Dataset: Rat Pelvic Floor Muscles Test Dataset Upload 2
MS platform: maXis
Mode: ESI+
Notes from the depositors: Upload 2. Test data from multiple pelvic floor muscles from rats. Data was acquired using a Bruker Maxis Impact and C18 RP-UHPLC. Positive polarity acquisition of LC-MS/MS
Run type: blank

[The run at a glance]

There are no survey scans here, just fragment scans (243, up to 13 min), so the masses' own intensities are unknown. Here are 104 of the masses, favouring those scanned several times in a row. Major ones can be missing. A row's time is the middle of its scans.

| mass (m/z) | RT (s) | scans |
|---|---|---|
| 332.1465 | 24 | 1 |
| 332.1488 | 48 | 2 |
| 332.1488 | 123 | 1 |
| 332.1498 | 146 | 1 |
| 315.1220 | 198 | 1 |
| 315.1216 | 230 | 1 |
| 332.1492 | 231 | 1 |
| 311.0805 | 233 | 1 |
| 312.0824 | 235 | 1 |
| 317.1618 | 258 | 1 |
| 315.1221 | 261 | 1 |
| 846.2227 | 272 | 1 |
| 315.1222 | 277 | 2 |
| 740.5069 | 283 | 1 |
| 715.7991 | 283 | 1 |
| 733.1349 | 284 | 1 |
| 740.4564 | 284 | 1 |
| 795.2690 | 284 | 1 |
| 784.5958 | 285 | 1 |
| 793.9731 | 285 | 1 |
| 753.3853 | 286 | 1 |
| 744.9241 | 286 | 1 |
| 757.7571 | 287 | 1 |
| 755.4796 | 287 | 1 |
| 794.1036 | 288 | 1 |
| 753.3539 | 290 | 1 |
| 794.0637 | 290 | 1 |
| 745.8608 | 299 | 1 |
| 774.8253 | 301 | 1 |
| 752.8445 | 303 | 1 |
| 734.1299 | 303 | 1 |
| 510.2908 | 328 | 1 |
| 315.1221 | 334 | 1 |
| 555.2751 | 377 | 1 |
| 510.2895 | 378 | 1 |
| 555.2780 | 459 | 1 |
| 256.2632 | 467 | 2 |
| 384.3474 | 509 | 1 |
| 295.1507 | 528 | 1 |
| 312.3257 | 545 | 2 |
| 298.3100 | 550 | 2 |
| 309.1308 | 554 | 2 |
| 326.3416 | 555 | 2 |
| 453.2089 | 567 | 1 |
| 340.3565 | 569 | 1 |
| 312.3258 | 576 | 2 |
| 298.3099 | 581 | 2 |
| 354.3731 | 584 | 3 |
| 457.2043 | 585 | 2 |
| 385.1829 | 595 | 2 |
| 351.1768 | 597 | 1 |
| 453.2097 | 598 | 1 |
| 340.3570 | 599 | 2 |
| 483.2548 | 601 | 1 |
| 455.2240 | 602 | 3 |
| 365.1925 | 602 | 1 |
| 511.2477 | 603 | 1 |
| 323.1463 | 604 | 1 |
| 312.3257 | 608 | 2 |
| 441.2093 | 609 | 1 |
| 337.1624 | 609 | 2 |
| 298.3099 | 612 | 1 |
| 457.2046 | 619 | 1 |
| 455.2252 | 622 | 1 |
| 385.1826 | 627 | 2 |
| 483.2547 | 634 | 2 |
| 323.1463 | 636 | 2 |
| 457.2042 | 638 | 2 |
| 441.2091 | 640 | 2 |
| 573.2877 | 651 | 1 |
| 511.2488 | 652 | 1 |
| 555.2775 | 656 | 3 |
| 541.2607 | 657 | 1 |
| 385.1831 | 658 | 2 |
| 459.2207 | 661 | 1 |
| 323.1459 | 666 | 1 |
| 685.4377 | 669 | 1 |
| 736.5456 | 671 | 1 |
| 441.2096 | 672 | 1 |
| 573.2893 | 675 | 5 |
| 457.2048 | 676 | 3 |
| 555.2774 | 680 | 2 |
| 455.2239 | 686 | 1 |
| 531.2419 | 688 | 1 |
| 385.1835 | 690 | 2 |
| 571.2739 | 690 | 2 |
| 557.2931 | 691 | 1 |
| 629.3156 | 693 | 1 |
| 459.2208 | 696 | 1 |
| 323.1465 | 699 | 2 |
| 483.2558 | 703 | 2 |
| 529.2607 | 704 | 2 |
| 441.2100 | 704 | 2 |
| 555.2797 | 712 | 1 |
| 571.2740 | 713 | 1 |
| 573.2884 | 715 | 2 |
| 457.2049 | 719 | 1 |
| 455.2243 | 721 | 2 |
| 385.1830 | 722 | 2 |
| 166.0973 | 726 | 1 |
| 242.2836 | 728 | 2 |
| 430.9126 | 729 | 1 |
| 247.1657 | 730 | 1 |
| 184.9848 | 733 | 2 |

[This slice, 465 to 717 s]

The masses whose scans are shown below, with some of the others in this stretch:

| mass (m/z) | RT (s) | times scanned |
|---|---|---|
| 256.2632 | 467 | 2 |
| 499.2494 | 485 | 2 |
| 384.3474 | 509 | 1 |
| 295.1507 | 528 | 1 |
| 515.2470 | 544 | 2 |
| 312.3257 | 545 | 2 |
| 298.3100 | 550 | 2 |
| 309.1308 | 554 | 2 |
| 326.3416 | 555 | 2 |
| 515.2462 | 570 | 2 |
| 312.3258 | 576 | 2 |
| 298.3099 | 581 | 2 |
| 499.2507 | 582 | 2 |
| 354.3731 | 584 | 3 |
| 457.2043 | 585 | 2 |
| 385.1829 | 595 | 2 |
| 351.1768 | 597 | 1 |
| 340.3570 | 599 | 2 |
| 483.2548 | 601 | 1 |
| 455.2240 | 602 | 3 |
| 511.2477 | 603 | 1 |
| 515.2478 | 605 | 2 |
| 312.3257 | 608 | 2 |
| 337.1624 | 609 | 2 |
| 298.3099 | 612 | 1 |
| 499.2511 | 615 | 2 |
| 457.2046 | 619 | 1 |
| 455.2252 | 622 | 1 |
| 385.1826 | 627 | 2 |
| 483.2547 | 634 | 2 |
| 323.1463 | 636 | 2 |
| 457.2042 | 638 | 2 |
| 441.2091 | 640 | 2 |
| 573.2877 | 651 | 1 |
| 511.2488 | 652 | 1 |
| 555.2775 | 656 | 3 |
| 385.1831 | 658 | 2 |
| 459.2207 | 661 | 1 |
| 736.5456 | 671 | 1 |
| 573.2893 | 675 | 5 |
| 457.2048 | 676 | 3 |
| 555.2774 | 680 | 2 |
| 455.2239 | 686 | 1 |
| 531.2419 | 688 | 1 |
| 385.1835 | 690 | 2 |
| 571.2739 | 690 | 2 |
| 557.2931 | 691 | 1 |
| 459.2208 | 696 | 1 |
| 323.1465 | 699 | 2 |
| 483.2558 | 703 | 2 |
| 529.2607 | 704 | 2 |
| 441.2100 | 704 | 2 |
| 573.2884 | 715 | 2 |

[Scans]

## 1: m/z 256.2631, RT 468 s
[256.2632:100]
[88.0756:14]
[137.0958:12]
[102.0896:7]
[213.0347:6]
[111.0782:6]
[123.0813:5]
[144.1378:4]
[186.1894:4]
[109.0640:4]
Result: Ion formula probably C16H34NO+. A better scan would help confirm this.

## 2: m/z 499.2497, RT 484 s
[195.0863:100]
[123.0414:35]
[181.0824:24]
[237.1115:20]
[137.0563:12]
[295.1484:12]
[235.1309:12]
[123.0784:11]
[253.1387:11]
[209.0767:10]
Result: Ion formula probably C23H40NaO10+.
Annotated peaks:
  195.0863 C7H15O6+
  123.0784 C6H12NaO+

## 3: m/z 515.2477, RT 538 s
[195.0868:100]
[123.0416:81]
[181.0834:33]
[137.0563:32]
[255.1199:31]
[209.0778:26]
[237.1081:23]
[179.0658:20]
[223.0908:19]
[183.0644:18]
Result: No formula scored well. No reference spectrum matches.

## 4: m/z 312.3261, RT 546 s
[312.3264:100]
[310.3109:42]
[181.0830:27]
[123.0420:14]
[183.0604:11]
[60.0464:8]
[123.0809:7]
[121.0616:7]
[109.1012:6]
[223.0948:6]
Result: Fragments with one fitting formula: 109.1012 C8H13+. No formula scored well. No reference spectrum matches.

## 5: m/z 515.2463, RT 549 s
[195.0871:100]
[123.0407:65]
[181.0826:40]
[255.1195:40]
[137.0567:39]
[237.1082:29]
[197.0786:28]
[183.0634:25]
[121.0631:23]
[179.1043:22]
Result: Ion formula probably C21H35N6O9+. This spectrum alone may not be enough to confirm it.
Annotated peaks:
  255.1195 C9H15N6O3+
  195.0871 C8H11N4O2+
  179.1043 C9H13N3O+•

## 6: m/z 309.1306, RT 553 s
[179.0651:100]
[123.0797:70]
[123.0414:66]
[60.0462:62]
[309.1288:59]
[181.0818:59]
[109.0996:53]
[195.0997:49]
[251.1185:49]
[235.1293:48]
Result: Ion formula probably C14H22NaO6+. This spectrum alone may not be enough to confirm it.

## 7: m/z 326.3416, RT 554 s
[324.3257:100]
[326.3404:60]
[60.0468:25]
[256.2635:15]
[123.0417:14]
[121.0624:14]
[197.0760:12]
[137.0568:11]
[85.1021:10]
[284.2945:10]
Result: Ion formula probably C21H44NO+.

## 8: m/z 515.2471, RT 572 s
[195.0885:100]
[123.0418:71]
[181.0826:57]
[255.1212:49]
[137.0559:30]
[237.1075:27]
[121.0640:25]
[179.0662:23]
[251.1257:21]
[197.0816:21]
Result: No formula scored well. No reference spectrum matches.

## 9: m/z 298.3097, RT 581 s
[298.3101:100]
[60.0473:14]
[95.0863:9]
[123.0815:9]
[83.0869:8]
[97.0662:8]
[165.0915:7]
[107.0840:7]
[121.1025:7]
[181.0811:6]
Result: Ion formula probably C19H40NO+. A better scan would help confirm this.

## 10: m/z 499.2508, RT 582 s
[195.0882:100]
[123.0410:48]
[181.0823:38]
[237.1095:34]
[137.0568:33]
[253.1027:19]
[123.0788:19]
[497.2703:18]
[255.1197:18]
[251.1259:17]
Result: Ion formula probably C23H40NaO10+.
Annotated peaks:
  255.1197 C11H20NaO5+
  253.1027 C11H18NaO5+
  251.1259 C14H19O4+

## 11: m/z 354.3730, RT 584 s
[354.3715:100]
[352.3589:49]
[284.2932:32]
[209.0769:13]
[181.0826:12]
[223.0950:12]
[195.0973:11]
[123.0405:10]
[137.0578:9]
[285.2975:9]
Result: Ion formula probably C23H48NO+. A better scan would help confirm this.

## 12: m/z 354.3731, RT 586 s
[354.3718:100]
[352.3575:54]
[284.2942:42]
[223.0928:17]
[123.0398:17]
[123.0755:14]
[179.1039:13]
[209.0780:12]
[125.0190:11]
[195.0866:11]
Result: Ion formula probably C23H48NO+. A better scan would help confirm this.

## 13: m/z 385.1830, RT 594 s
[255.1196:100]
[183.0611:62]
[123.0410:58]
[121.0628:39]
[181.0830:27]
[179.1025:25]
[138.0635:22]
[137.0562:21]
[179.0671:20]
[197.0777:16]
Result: Ion formula probably C17H30NaO8+.
Annotated peaks:
  255.1196 C11H20NaO5+ (C6H10O3 lost)
  179.0671 C8H12NaO3+

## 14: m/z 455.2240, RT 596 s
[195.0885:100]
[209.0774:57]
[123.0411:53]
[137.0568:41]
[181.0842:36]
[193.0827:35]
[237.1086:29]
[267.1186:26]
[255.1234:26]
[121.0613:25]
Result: Ion C21H36NaO9+, likely [M+Na]+ of C21H36O9; structure open.
Annotated peaks:
  267.1186 C12H20NaO5+ (C9H16O4 lost)

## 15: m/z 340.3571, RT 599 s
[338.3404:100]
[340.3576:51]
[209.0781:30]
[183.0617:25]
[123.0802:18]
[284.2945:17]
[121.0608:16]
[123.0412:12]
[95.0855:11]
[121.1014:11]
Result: The ion is C22H46NO+. A better scan would help confirm this.

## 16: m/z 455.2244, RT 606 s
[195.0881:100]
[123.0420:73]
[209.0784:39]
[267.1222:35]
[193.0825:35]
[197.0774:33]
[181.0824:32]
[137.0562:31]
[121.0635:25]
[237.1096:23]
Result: Ion C21H36NaO9+, likely [M+Na]+ of C21H36O9; structure open.
Annotated peaks:
  267.1222 C14H19O5+

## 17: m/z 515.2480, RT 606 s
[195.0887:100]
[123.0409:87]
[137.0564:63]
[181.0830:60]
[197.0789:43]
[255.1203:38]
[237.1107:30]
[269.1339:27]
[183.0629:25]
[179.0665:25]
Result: No formula scored well. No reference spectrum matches.

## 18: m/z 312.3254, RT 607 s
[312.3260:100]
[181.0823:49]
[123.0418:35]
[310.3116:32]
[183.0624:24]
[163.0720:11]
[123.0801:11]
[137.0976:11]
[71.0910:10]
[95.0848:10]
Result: Ion formula probably C20H42NO+. A better scan would help confirm this.

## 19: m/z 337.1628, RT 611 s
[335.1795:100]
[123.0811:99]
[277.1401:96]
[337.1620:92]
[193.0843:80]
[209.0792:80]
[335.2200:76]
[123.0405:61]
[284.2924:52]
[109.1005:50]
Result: Ion formula probably C18H25O6+. This spectrum alone may not be enough to confirm it. Some main peaks are unassigned, so the spectrum may be mixed.

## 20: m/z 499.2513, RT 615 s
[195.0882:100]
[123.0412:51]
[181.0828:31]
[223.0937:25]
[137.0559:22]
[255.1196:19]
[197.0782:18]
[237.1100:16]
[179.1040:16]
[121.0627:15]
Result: Ion formula probably C23H40NaO10+.
Annotated peaks:
  255.1196 C11H20NaO5+
  223.0937 C10H16NaO4+
  179.1040 C9H16NaO2+

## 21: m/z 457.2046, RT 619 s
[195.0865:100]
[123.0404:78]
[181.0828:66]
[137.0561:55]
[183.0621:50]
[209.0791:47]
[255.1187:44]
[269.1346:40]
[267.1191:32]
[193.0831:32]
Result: No formula scored well. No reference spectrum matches.

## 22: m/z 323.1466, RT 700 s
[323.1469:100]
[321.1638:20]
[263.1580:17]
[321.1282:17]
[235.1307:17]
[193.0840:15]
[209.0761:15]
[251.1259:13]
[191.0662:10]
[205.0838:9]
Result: Ion formula probably C15H24NaO6+. This spectrum alone may not be enough to confirm it.

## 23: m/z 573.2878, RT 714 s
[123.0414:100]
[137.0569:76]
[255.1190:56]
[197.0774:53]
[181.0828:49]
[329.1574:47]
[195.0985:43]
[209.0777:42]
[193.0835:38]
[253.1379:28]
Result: Candidate ion formulas, none certain: C27H42N4NaO8+, score 0.09. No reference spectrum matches.

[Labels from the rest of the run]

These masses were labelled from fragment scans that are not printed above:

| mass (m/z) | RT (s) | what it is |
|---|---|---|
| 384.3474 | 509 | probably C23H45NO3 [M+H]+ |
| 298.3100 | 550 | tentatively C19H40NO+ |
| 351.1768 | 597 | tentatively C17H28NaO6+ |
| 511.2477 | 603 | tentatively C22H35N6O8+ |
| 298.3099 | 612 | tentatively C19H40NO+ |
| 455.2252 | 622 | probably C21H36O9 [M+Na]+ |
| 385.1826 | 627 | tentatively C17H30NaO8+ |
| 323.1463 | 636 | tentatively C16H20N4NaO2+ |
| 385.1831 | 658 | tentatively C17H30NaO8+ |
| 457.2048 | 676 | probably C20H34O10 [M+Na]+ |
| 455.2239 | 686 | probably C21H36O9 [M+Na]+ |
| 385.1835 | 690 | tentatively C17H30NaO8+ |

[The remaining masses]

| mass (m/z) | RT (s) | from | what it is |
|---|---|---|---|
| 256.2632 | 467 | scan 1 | tentatively C16H34NO+ |
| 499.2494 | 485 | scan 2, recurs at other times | tentatively C23H40NaO10+ (perhaps background, or a peak's tail) |
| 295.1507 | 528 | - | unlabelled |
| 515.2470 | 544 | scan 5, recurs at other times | tentatively C21H35N6O9+ (perhaps background, or a peak's tail) |
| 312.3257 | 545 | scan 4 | unlabelled |
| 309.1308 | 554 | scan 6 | tentatively C14H22NaO6+ |
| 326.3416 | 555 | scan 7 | tentatively C21H44NO+ |
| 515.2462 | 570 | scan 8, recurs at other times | unlabelled (perhaps background, or a peak's tail) |
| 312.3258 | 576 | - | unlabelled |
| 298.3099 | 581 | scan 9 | tentatively C19H40NO+ |
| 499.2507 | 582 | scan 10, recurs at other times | tentatively C23H40NaO10+ (perhaps background, or a peak's tail) |
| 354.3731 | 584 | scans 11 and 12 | tentatively C23H48NO+ |
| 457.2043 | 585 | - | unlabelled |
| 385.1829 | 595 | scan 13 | tentatively C17H30NaO8+ |
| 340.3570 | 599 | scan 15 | probably C22H46NO+ |
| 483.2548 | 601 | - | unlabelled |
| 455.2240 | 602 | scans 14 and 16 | probably C21H36O9 [M+Na]+ |
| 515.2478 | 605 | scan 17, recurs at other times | unlabelled (perhaps background, or a peak's tail) |
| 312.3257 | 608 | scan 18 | tentatively C20H42NO+ |
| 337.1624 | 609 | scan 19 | tentatively C18H25O6+ (the spectrum may be mixed) |
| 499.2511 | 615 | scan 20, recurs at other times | tentatively C23H40NaO10+ (perhaps background, or a peak's tail) |
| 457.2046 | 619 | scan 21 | unlabelled |
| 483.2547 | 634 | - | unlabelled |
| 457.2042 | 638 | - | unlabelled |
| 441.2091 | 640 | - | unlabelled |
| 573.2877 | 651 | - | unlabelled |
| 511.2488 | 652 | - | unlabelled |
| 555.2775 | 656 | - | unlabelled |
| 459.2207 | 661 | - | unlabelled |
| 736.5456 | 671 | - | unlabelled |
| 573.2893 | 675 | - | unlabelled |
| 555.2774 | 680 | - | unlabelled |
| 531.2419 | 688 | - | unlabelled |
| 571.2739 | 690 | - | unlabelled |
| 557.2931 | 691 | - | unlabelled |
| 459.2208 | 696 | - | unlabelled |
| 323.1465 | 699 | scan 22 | tentatively C15H24NaO6+ |
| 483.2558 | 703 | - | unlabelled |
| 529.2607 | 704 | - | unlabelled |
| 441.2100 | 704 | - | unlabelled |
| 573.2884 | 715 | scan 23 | unlabelled |